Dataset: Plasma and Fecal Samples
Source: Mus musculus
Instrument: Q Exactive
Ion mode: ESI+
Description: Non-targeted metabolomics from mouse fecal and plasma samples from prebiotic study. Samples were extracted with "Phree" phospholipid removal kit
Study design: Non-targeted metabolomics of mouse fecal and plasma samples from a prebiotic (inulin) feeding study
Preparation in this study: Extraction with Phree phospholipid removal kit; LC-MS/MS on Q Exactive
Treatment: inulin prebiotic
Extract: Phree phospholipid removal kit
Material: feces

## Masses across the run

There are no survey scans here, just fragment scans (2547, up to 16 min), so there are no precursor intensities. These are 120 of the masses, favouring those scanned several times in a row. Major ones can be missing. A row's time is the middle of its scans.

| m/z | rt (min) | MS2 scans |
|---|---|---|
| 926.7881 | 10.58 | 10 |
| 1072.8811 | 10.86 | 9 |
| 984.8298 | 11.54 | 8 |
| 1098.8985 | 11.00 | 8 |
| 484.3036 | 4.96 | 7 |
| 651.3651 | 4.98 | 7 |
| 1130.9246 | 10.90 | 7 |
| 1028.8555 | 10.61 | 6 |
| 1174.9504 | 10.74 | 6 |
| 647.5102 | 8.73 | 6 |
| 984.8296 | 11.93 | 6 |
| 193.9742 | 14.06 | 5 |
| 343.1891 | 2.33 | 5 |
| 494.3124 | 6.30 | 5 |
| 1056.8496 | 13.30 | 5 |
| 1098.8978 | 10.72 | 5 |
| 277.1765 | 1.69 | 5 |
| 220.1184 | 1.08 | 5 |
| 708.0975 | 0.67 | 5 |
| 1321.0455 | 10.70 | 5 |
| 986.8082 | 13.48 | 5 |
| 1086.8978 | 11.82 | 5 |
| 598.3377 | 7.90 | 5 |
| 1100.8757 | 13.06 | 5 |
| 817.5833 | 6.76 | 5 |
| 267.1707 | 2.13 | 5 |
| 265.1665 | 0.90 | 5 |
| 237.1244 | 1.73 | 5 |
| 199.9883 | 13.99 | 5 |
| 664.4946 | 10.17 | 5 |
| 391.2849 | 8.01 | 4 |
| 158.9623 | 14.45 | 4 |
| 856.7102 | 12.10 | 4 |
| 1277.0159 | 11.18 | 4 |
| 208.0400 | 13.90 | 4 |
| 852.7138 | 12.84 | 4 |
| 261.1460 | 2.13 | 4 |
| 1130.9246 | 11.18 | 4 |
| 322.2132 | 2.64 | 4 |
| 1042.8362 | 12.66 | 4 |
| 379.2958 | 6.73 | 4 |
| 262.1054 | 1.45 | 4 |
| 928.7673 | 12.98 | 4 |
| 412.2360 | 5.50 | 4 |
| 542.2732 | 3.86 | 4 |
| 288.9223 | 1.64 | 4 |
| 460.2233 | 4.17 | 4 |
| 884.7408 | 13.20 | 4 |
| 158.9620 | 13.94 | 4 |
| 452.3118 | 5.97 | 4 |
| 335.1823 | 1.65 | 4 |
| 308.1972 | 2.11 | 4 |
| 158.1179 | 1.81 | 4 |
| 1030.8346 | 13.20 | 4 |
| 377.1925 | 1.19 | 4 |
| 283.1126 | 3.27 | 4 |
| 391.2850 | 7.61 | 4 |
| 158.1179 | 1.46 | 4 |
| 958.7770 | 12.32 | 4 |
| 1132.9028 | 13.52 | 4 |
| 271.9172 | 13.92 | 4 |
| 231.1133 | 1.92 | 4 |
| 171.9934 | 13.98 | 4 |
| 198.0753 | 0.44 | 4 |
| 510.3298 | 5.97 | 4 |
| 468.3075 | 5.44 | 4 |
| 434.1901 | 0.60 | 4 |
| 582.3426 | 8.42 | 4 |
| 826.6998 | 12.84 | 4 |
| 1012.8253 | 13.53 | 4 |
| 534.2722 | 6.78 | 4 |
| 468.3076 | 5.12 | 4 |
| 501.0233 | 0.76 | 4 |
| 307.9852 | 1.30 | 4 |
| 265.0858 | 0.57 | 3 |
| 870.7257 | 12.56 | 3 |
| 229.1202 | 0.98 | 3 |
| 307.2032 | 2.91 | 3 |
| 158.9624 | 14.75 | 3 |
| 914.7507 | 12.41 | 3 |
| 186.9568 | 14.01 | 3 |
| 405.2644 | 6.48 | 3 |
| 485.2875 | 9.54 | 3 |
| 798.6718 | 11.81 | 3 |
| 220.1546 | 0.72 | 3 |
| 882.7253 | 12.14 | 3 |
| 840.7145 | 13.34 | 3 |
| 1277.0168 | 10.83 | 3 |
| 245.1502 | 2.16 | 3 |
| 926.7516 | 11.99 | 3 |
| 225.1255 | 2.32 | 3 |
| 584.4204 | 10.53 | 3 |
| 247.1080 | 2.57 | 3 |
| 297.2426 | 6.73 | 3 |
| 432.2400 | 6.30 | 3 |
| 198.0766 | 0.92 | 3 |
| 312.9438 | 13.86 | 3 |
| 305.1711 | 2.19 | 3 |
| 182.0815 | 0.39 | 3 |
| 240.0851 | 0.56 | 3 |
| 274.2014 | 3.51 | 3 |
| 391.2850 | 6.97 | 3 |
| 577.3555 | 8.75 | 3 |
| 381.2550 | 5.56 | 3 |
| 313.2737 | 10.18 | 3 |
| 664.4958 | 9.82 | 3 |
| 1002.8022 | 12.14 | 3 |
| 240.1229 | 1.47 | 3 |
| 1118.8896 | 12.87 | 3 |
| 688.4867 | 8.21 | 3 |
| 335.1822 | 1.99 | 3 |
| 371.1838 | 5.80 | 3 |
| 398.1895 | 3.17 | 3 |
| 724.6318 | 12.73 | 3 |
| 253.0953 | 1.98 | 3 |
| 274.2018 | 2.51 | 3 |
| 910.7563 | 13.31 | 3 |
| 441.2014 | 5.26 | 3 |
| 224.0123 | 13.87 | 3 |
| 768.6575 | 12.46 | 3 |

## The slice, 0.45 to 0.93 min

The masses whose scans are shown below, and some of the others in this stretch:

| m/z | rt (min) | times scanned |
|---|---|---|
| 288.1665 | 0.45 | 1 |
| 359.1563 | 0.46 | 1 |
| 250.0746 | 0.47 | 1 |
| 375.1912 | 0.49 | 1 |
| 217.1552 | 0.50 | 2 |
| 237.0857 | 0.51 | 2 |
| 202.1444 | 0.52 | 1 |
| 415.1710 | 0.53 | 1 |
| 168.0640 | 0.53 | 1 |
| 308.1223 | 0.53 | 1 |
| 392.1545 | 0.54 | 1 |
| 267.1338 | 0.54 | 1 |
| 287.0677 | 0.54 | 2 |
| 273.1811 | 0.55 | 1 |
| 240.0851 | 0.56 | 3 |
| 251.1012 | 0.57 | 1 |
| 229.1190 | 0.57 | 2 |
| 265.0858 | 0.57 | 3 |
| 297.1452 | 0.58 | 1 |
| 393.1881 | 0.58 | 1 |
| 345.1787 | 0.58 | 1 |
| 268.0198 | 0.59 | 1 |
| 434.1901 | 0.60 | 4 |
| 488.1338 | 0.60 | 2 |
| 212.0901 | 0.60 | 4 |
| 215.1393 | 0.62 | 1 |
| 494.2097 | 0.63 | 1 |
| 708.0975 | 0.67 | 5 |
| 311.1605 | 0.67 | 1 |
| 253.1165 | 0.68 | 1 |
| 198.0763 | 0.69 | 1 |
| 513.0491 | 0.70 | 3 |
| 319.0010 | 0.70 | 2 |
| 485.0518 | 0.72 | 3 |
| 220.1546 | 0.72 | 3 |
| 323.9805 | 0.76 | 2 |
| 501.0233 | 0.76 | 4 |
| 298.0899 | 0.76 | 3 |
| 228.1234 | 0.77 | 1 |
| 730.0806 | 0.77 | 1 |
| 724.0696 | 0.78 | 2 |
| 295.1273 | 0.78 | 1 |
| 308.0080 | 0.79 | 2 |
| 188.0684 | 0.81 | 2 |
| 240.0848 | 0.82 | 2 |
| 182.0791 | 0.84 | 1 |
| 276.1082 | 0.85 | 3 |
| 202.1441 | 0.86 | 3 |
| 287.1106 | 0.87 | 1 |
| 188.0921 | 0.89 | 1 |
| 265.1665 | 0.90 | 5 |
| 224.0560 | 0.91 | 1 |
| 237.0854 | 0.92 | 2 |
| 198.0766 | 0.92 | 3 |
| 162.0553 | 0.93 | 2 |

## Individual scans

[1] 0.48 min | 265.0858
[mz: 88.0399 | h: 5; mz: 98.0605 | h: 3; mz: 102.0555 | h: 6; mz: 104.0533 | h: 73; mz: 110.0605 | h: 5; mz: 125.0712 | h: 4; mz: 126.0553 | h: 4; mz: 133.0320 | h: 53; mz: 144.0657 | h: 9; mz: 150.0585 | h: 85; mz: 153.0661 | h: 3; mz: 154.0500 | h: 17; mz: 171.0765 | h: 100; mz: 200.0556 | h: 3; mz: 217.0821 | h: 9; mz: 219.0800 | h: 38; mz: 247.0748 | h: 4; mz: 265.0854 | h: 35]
Likely CSCCC(NC(=O)CC(N)C(=O)O)C(=O)O (C9H16N2O5S, [M+H]+).
Assigned peaks: m/z 88.0399 C3H6NO2+; m/z 102.0555 C4H8NO2+; m/z 104.0533 C4H10NS+; m/z 110.0605 C6H8NO+; m/z 125.0712 C6H9N2O+; m/z 126.0553 C6H8NO2+; m/z 133.0320 C5H9O2S+ (*C(CCSC)C(=O)O); m/z 144.0657 C6H10NO3+; m/z 150.0585 C5H12NO2S+ (*NC(CCSC)C(=O)O); m/z 154.0500 C7H8NO3+; m/z 171.0765 C7H11N2O3+ loss of C2H6O2S; m/z 217.0821 C8H13N2O5+ loss of CH4S; m/z 219.0800 C8H15N2O3S+ loss of CH2O2; m/z 265.0854 C9H17N2O5S+ precursor
Candidates for C9H16N2O5S [M+H]+, with the chance of each: CSCCC(NC(=O)CC(N)C(=O)O)C(=O)O, p=0.77; something else, p=0.23

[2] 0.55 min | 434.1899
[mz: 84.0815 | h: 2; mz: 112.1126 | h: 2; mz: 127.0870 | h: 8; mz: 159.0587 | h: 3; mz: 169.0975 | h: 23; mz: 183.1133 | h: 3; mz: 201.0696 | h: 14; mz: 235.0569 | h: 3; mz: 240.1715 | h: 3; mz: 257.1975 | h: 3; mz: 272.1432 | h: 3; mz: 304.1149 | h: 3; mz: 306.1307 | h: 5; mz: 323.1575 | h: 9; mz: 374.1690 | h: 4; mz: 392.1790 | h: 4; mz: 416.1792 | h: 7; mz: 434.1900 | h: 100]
C17H32N5O4S2+; most likely C17H31N5O4S2 as [M+H]+. No structure assigned.
Assigned peaks: m/z 84.0815 C5H10N+; m/z 112.1126 C7H14N+; m/z 127.0870 C6H11N2O+; m/z 159.0587 C6H11N2OS+; m/z 169.0975 C8H13N2O2+; m/z 183.1133 C9H15N2O2+; m/z 235.0569 C8H15N2O2S2+; m/z 240.1715 C12H22N3O2+; m/z 257.1975 C12H25N4O2+; m/z 272.1432 C12H22N3O2S+; m/z 304.1149 C12H22N3O2S2+; m/z 306.1307 C12H24N3O2S2+; m/z 323.1575 C12H27N4O2S2+; m/z 374.1690 C15H28N5O2S2+ loss of C2H4O2; m/z 392.1790 C15H30N5O3S2+ loss of C2H2O; m/z 416.1792 C17H30N5O3S2+ loss of H2O; m/z 434.1900 C17H32N5O4S2+ precursor

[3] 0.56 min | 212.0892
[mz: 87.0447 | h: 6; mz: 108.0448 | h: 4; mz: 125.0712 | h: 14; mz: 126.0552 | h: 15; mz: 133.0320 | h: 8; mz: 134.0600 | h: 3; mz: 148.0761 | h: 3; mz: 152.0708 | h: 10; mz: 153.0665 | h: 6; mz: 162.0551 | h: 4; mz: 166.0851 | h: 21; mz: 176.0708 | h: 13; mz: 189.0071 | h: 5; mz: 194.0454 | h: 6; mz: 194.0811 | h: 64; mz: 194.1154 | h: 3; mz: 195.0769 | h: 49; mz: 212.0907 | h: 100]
Tentative composition C8H15NNaO4+. This ion alone may not settle the call.

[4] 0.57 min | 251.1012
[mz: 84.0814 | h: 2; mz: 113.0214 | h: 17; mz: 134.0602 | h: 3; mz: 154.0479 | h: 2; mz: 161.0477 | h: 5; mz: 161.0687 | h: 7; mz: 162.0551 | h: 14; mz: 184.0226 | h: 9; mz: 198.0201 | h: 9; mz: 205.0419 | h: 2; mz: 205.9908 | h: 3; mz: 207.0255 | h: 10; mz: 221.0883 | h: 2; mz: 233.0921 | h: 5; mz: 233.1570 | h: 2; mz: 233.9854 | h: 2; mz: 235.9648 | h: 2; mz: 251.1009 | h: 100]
C10H16N2NaO4+; most likely C10H16N2O4 as [M+Na]+. No structure assigned. This ion alone may not settle the call.
Assigned peaks: m/z 84.0814 C5H10N+; m/z 113.0214 C3H6NaO3+; m/z 134.0602 C8H8NO+; m/z 154.0479 C5H9NNaO3+ loss of C5H7NO; m/z 161.0477 C9H7NO2+•; m/z 161.0687 C7H10N2NaO+ loss of C3H6O3; m/z 162.0551 C9H8NO2+; m/z 251.1009 C10H16N2NaO4+ precursor

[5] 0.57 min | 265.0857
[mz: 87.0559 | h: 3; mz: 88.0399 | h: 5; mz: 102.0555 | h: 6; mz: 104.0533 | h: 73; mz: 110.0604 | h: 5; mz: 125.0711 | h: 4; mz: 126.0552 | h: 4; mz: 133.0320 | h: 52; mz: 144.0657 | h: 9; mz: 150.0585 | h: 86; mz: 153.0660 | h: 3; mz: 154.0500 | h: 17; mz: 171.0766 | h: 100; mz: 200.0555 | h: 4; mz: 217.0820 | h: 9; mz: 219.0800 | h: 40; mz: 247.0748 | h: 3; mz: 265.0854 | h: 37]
The ion is C9H17N2O5S+.
Assigned peaks: m/z 88.0399 C3H6NO2+; m/z 102.0555 C4H8NO2+; m/z 104.0533 C4H10NS+; m/z 110.0604 C6H8NO+; m/z 133.0320 C5H9O2S+; m/z 144.0657 C6H10NO3+; m/z 150.0585 C5H12NO2S+; m/z 154.0500 C7H8NO3+; m/z 171.0766 C7H11N2O3+ loss of C2H6O2S; m/z 217.0820 C8H13N2O5+ loss of CH4S; m/z 219.0800 C8H15N2O3S+ loss of CH2O2; m/z 265.0854 C9H17N2O5S+ precursor

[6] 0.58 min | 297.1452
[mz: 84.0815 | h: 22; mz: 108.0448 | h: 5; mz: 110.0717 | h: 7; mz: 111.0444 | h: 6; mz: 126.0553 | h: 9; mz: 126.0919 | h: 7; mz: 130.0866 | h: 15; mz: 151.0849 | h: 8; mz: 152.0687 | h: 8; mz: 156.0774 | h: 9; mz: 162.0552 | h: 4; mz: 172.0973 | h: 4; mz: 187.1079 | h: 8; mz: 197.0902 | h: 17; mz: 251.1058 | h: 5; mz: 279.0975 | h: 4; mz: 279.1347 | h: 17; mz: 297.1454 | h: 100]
Tentative composition C14H21N2O5+. A better scan would help confirm this.
Assigned peaks: m/z 84.0815 C5H10N+; m/z 108.0448 C6H6NO+; m/z 111.0444 C6H7O2+; m/z 126.0553 C6H8NO2+; m/z 126.0919 C7H12NO+; m/z 130.0866 C6H12NO2+; m/z 162.0552 C9H8NO2+; m/z 172.0973 C8H14NO3+; m/z 187.1079 C8H15N2O3+; m/z 279.1347 C14H19N2O4+ loss of H2O; m/z 297.1454 C14H21N2O5+ precursor

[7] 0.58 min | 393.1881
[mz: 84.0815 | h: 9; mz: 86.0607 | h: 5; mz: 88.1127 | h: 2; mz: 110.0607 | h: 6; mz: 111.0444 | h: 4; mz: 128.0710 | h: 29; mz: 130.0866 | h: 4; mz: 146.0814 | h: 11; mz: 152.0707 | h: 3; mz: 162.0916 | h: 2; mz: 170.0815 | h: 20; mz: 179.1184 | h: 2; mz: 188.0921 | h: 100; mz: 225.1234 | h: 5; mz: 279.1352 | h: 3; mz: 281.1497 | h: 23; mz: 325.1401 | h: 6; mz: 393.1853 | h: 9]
C16H29N2O9+; most likely C16H28N2O9 as [M+H]+. No structure assigned.
Assigned peaks: m/z 84.0815 C5H10N+; m/z 86.0607 C4H8NO+; m/z 110.0607 C6H8NO+; m/z 128.0710 C6H10NO2+; m/z 130.0866 C6H12NO2+; m/z 146.0814 C6H12NO3+; m/z 170.0815 C8H12NO3+; m/z 188.0921 C8H14NO4+; m/z 225.1234 C11H17N2O3+; m/z 281.1497 C14H21N2O4+; m/z 325.1401 C15H21N2O6+; m/z 393.1853 C16H29N2O9+ precursor
Candidates for C16H28N2O9 [M+H]+, with the chance of each: CC(=O)NC1C(O)C(C)OC(OC2C(O)C(C)OC(O)C2NC(C)=O)C1O (in silico), p=0.11; alpha-FucpNAc-(1->3)-FucpNAc, CC(=O)NC1C(OC2C(O)C(C)OC(O)C2NC(C)=O)OC(C)C(O)C1O, p=0.03; something else, p=0.86

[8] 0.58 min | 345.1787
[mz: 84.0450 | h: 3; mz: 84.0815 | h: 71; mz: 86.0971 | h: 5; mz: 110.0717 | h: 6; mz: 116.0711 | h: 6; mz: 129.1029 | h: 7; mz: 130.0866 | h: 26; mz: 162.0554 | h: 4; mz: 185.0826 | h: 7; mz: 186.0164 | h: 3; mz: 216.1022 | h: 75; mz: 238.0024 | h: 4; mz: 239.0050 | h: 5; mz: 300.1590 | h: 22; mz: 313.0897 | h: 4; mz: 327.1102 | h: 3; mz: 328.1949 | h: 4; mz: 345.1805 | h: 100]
The ion is C19H25N2O4+.
Assigned peaks: m/z 84.0815 C5H10N+; m/z 86.0971 C5H12N+; m/z 116.0711 C5H10NO2+; m/z 129.1029 C6H13N2O+; m/z 130.0866 C6H12NO2+; m/z 162.0554 C9H8NO2+; m/z 216.1022 C13H14NO2+; m/z 300.1590 C18H22NO3+ loss of CH3NO; m/z 345.1805 C19H25N2O4+ precursor

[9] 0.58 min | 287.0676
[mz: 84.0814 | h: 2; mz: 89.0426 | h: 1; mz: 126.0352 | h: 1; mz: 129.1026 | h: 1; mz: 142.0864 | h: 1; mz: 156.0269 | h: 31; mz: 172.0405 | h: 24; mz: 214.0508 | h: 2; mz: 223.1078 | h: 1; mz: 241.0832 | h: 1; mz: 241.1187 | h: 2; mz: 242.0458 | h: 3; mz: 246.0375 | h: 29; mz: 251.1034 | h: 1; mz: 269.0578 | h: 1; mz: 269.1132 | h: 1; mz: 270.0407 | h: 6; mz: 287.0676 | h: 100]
Appears at about the same time as scan 1, and together they fit one molecule, C9H16N2O5S, as [M+H]+ there and [M+Na]+ here. Likely CSCCC(NC(=O)CC(N)C(=O)O)C(=O)O (C9H16N2O5S, [M+Na]+).
Assigned peaks: m/z 84.0814 C5H10N+; m/z 126.0352 C4H9NNaS+; m/z 142.0864 C7H12NO2+; m/z 156.0269 C4H7NNaO4+; m/z 172.0405 C5H11NNaO2S+; m/z 214.0508 C7H13NNaO3S+ loss of C2H3NO2; m/z 242.0458 C8H13NNaO4S+ loss of CH3NO; m/z 270.0407 C9H13NNaO5S+ loss of NH3; m/z 287.0676 C9H16N2NaO5S+ precursor
Candidates for C9H16N2O5S [M+Na]+, with the chance of each: CSCCC(NC(=O)CC(N)C(=O)O)C(=O)O, p=0.73; something else, p=0.27

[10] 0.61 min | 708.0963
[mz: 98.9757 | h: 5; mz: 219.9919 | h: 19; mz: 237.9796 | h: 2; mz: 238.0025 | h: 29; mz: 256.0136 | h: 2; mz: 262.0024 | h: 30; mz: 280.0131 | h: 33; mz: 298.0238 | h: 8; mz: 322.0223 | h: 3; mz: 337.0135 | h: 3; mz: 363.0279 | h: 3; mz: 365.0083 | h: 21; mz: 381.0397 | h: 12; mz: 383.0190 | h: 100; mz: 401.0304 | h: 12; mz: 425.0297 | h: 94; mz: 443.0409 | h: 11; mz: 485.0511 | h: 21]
Formula candidates: C40H22NO10S+ 0.09.

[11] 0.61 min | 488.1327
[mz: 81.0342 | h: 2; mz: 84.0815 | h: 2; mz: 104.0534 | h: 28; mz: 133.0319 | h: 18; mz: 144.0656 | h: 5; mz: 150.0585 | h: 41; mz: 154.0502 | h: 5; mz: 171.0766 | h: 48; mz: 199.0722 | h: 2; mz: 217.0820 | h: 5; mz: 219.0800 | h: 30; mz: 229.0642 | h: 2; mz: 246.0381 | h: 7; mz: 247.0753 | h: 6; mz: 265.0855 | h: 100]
Small ions: 171.0766 C7H11N2O3+, 154.0502 C7H8NO3+.

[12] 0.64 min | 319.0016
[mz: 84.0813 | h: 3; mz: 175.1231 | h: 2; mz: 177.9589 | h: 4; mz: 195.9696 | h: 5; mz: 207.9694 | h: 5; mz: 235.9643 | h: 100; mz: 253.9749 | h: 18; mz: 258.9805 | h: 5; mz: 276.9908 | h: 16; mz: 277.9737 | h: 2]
Reads as inorganic or metal-containing ion.

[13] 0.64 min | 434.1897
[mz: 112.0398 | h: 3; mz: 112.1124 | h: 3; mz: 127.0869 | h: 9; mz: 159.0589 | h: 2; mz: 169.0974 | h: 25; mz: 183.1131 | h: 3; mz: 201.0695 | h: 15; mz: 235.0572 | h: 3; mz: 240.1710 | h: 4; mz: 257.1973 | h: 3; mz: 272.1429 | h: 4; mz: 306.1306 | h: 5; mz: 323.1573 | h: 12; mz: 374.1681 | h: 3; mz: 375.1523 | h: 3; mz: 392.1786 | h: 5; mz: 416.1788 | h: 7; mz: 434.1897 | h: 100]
C17H32N5O4S2+; most likely C17H31N5O4S2 as [M+H]+. No structure assigned. Class: Carboxylic acids and derivatives.
Assigned peaks: m/z 112.0398 C5H6NO2+; m/z 112.1124 C7H14N+; m/z 127.0869 C6H11N2O+; m/z 159.0589 C6H11N2OS+; m/z 169.0974 C8H13N2O2+; m/z 183.1131 C9H15N2O2+; m/z 240.1710 C12H22N3O2+; m/z 257.1973 C12H25N4O2+; m/z 272.1429 C12H22N3O2S+; m/z 306.1306 C12H24N3O2S2+; m/z 323.1573 C12H27N4O2S2+; m/z 374.1681 C15H28N5O2S2+ loss of C2H4O2; m/z 375.1523 C15H27N4O3S2+ loss of C2H5NO; m/z 392.1786 C15H30N5O3S2+ loss of C2H2O; m/z 416.1788 C17H30N5O3S2+ loss of H2O; m/z 434.1897 C17H32N5O4S2+ precursor

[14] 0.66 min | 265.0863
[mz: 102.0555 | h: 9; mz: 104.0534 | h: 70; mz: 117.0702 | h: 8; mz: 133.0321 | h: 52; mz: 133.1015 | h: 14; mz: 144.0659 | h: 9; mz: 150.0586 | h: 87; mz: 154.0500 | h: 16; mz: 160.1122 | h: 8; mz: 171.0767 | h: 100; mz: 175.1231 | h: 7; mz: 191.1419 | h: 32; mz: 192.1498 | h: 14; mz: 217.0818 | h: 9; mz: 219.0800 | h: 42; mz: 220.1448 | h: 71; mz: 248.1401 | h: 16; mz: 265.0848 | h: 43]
C9H17N2O5S+; most likely C9H16N2O5S as [M+H]+. No structure assigned. Class: Carboxylic acids and derivatives.
Assigned peaks: m/z 102.0555 C4H8NO2+; m/z 104.0534 C4H10NS+; m/z 117.0702 C9H9+; m/z 133.0321 C5H9O2S+; m/z 144.0659 C6H10NO3+; m/z 150.0586 C5H12NO2S+; m/z 154.0500 C7H8NO3+; m/z 171.0767 C7H11N2O3+ loss of C2H6O2S; m/z 217.0818 C8H13N2O5+ loss of CH4S; m/z 219.0800 C8H15N2O3S+ loss of CH2O2; m/z 265.0848 C9H17N2O5S+ precursor
Candidates for C9H16N2O5S [M+H]+, with the chance of each: CSCCC(NC(=O)CC(N)C(=O)O)C(=O)O, p=0.23; Asp-Met, CSCCC(NC(=O)C(N)CC(=O)O)C(=O)O, p=0.13; something else, p=0.64

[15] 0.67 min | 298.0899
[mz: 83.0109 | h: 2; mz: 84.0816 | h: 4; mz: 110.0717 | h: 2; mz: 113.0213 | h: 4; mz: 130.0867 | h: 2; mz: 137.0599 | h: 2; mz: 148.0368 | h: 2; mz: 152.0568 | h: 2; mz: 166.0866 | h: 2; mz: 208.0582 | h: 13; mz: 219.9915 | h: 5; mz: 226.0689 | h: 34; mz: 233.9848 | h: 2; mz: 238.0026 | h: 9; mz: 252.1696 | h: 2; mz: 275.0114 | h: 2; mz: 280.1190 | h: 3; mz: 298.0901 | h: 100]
C11H17NNaO7+; most likely C11H17NO7 as [M+Na]+. No structure assigned.
Assigned peaks: m/z 83.0109 C2H4NaO2+; m/z 84.0816 C5H10N+; m/z 113.0213 C3H6NaO3+; m/z 130.0867 C6H12NO2+; m/z 137.0599 C8H9O2+; m/z 148.0368 C6H7NNaO2+; m/z 166.0866 C9H12NO2+; m/z 208.0582 C8H11NNaO4+ loss of C3H6O3; m/z 226.0689 C8H13NNaO5+ loss of C3H4O2; m/z 298.0901 C11H17NNaO7+ precursor
Candidates for C11H17NO7 [M+Na]+, with the chance of each: CC(O)=NC1C2OCC(O2)C(O)C1OC(C)C(=O)O, p=0.16; CC(=O)NC1C2COC(O2)C(O)C1OC(C)C(=O)O, p=0.05; C=CC(=O)OC(C(C=O)NC(C)=O)C(O)C(O)CO, p=0.03; something else, p=0.76

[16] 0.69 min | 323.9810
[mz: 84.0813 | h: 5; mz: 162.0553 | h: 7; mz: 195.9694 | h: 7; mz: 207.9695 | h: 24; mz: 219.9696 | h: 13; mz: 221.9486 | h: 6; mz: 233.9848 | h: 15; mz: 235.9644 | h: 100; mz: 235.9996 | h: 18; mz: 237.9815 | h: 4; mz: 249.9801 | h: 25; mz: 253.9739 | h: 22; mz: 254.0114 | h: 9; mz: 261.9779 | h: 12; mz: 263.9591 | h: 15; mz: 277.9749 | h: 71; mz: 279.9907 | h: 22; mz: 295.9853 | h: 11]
Reads as metal adduct ion.

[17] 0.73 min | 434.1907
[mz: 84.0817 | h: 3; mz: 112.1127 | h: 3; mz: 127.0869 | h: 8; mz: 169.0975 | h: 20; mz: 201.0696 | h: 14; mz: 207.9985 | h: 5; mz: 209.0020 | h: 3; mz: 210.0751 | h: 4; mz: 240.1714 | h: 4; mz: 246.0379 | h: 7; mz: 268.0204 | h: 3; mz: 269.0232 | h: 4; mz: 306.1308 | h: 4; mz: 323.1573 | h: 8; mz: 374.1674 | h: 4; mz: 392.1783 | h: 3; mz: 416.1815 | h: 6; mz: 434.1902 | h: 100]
Tentative composition C17H32N5O4S2+.
Assigned peaks: m/z 84.0817 C5H10N+; m/z 112.1127 C7H14N+; m/z 127.0869 C6H11N2O+; m/z 169.0975 C8H13N2O2+; m/z 209.0020 C8H5N2O3S+; m/z 240.1714 C12H22N3O2+; m/z 246.0379 C8H12N3O2S2+; m/z 306.1308 C12H24N3O2S2+; m/z 323.1573 C12H27N4O2S2+; m/z 374.1674 C15H28N5O2S2+ loss of C2H4O2; m/z 392.1783 C15H30N5O3S2+ loss of C2H2O; m/z 416.1815 C17H30N5O3S2+ loss of H2O; m/z 434.1902 C17H32N5O4S2+ precursor

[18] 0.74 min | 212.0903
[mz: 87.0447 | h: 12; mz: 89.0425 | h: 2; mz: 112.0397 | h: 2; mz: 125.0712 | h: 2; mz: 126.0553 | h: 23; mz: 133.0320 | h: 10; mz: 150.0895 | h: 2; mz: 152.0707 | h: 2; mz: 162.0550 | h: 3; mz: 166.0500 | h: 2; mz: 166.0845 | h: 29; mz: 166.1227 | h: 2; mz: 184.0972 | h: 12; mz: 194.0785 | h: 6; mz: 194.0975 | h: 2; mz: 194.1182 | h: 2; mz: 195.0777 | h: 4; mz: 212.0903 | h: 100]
Neutral losses: CH2O2 to 166.0845. Small ions: 126.0553 C6H8NO2+, 112.0397 C5H6NO2+, 87.0447 C4H7O2+.

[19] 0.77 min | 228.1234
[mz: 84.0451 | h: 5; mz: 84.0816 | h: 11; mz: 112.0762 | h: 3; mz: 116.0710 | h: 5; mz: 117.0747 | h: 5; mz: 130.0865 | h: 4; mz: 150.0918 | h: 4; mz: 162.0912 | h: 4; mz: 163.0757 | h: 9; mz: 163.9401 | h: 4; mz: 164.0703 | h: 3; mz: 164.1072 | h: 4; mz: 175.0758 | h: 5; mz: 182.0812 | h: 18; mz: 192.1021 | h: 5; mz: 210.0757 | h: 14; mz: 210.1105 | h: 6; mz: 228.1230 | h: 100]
The ion is C11H18NO4+.
Assigned peaks: m/z 84.0451 C4H6NO+; m/z 84.0816 C5H10N+; m/z 112.0762 C6H10NO+; m/z 116.0710 C5H10NO2+; m/z 130.0865 C6H12NO2+ loss of C5H6O2; m/z 150.0918 C9H12NO+ loss of C2H6O3; m/z 162.0912 C10H12NO+; m/z 163.0757 C10H11O2+; m/z 164.0703 C9H10NO2+; m/z 164.1072 C10H14NO+ loss of CH2O2 + H2O; m/z 175.0758 C11H11O2+ loss of 2 H2O + NH3; m/z 182.0812 C9H12NO3+ loss of C2H6O; m/z 192.1021 C11H14NO2+ loss of 2 H2O; m/z 228.1230 C11H18NO4+ precursor

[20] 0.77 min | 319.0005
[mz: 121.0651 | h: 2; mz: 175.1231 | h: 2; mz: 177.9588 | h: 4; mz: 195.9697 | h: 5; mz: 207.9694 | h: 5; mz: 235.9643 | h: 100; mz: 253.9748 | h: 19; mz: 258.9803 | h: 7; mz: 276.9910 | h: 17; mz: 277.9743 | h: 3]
Reads as inorganic or metal-containing ion.

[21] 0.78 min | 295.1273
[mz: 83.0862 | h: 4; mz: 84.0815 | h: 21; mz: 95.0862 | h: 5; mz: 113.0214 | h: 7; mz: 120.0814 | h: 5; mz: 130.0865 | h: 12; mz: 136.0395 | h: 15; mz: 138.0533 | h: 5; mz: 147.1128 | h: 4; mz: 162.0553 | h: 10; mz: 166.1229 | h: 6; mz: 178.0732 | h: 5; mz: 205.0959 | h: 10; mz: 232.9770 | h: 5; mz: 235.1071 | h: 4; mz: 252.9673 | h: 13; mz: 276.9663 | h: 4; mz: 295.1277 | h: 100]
Tentative composition C12H20N2NaO5+. This ion alone may not settle the call.
Assigned peaks: m/z 83.0862 C6H11+; m/z 84.0815 C5H10N+; m/z 95.0862 C7H11+; m/z 113.0214 C3H6NaO3+; m/z 120.0814 C8H10N+; m/z 130.0865 C6H12NO2+; m/z 136.0395 C7H6NO2+; m/z 138.0533 C5H9NNaO2+; m/z 147.1128 C6H15N2O2+; m/z 162.0553 C9H8NO2+; m/z 166.1229 C10H16NO+; m/z 178.0732 C9H10N2O2+•; m/z 205.0959 C9H14N2NaO2+ loss of C3H6O3; m/z 235.1071 C12H15N2O3+; m/z 295.1277 C12H20N2NaO5+ precursor

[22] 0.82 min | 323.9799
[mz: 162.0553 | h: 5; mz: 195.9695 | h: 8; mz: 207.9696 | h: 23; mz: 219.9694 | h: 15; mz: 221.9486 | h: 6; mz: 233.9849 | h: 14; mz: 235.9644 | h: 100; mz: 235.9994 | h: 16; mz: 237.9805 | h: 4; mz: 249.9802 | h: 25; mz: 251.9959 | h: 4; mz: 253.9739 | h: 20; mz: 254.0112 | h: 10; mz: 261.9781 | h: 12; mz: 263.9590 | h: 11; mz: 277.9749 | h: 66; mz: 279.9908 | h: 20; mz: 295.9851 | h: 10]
Reads as metal adduct ion.

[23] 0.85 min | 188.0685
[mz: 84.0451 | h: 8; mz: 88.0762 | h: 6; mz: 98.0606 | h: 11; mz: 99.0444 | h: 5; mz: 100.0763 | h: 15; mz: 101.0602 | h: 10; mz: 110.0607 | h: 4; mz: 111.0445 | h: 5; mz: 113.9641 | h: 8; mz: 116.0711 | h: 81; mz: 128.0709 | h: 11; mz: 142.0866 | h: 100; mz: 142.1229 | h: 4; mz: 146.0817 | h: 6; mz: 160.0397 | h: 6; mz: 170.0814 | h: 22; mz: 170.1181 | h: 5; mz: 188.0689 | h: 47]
Small ions: 116.0711 C5H10NO2+, 100.0763 C5H10NO+, 99.0444 C5H7O2+, 98.0606 C5H8NO+, 88.0762 C4H10NO+, 84.0451 C4H6NO+.

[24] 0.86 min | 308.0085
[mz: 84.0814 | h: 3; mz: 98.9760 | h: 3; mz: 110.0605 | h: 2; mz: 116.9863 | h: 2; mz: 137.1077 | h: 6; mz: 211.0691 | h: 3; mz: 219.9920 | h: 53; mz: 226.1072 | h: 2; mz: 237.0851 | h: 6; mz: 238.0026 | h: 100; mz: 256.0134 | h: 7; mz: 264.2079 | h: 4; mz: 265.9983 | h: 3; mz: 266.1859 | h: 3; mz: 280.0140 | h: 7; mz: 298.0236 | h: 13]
Formula candidates: C9H12NO7P2+ 0.19; C11H12Cl2NO5+ 0.08.

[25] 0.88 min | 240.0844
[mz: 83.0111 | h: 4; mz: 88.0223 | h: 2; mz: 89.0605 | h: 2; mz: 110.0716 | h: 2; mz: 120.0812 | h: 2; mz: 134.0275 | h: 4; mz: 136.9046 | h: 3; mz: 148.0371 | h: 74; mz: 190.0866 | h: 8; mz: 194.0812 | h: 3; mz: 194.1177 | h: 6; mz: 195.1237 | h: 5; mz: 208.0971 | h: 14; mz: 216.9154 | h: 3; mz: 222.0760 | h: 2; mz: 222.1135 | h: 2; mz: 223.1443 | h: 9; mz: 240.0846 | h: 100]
Tentative composition C9H15NNaO5+. This ion alone may not settle the call.
Assigned peaks: m/z 83.0111 C2H4NaO2+; m/z 148.0371 C6H7NNaO2+ loss of C3H8O3; m/z 240.0846 C9H15NNaO5+ precursor

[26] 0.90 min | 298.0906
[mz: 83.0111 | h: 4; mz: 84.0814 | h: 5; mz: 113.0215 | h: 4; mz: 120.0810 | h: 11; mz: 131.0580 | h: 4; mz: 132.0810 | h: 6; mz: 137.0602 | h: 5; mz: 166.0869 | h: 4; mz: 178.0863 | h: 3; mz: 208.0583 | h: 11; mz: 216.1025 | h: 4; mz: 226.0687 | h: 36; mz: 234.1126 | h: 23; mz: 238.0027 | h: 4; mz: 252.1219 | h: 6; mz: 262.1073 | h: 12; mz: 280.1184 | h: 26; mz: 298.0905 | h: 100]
Tentative composition C11H17NNaO7+.
Assigned peaks: m/z 83.0111 C2H4NaO2+; m/z 84.0814 C5H10N+; m/z 113.0215 C3H6NaO3+; m/z 120.0810 C8H10N+; m/z 132.0810 C9H10N+; m/z 137.0602 C8H9O2+; m/z 166.0869 C9H12NO2+; m/z 178.0863 C10H12NO2+; m/z 208.0583 C8H11NNaO4+ loss of C3H6O3; m/z 226.0687 C8H13NNaO5+ loss of C3H4O2; m/z 298.0905 C11H17NNaO7+ precursor
Candidates for C11H17NO7 [M+Na]+, with the chance of each: CC(O)=NC1C2OCC(O2)C(O)C1OC(C)C(=O)O, p=0.30; something else, p=0.70

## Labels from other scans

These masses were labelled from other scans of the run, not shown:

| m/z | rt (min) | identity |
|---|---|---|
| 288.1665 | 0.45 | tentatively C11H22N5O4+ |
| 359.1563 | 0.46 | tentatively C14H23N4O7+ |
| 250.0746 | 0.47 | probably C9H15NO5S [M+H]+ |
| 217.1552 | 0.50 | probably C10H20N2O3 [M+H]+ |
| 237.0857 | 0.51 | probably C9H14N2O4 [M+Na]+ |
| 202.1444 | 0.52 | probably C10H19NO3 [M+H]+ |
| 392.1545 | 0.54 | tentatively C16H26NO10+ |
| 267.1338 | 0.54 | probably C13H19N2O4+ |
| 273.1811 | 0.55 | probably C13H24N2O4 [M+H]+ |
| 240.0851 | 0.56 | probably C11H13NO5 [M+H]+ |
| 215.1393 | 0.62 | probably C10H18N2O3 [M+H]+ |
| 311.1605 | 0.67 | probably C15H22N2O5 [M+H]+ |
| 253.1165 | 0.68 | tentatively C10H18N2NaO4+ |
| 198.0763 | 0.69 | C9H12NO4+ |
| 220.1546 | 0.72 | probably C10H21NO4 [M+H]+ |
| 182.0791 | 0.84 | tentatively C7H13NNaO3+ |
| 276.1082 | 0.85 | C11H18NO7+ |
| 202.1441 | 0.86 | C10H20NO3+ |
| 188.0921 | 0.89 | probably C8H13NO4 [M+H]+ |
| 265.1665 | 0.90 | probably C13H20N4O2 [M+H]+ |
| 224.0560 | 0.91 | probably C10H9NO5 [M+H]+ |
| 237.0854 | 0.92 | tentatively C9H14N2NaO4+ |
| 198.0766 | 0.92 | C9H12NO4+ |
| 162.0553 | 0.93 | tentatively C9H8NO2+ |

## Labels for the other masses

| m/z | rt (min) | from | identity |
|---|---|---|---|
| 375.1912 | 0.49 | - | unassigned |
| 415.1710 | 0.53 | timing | probably [M+Na]+ of the molecule that gives 393.1881 (C16H28N2O9) |
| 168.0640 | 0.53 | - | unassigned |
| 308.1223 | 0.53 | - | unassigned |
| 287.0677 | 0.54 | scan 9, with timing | probably [M+Na]+ of the molecule that gives 265.0858 (likely CSCCC(NC(=O)CC(N)C(=O)O)C(=O)O) |
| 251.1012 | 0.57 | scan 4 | probably C10H16N2O4 [M+Na]+ |
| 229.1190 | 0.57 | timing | probably [M+H]+ of the molecule that gives 251.1012 (C10H16N2O4) |
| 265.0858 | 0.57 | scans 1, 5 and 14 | likely CSCCC(NC(=O)CC(N)C(=O)O)C(=O)O, C9H16N2O5S [M+H]+ |
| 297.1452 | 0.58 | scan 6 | tentatively C14H21N2O5+ |
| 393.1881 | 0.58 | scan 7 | probably C16H28N2O9 [M+H]+ |
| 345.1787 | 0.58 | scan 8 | C19H25N2O4+ |
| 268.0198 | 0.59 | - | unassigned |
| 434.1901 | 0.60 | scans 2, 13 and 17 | probably C17H31N5O4S2 [M+H]+ |
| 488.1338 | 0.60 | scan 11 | unassigned |
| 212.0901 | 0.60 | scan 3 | tentatively C8H15NNaO4+ |
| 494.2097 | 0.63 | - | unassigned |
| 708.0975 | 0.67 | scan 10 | unassigned |
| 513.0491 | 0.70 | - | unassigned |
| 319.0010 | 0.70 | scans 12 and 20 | probably an inorganic or metal-containing ion |
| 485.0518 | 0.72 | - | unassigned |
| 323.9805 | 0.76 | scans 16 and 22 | probably a metal adduct ion |
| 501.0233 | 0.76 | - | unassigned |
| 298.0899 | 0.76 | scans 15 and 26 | probably C11H17NO7 [M+Na]+ |
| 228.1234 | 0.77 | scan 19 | C11H18NO4+ |
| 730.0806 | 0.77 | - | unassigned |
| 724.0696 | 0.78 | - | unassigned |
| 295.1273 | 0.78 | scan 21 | tentatively C12H20N2NaO5+ |
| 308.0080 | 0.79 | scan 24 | unassigned |
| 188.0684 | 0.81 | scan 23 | unassigned |
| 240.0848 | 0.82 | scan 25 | tentatively C9H15NNaO5+ |
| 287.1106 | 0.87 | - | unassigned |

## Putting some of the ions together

- At 0.57 min, 2 masses probably come from one molecule, C10H16N2O4: 251.1012 [M+Na]+ and 229.1190 [M+H]+.
- At 0.57 min, 2 masses probably come from one molecule, likely CSCCC(NC(=O)CC(N)C(=O)O)C(=O)O (C9H16N2O5S): 265.0858 [M+H]+ and 287.0677 [M+Na]+.
- At 0.58 min, 2 masses probably come from one molecule, C16H28N2O9: 393.1881 [M+H]+ and 415.1710 [M+Na]+.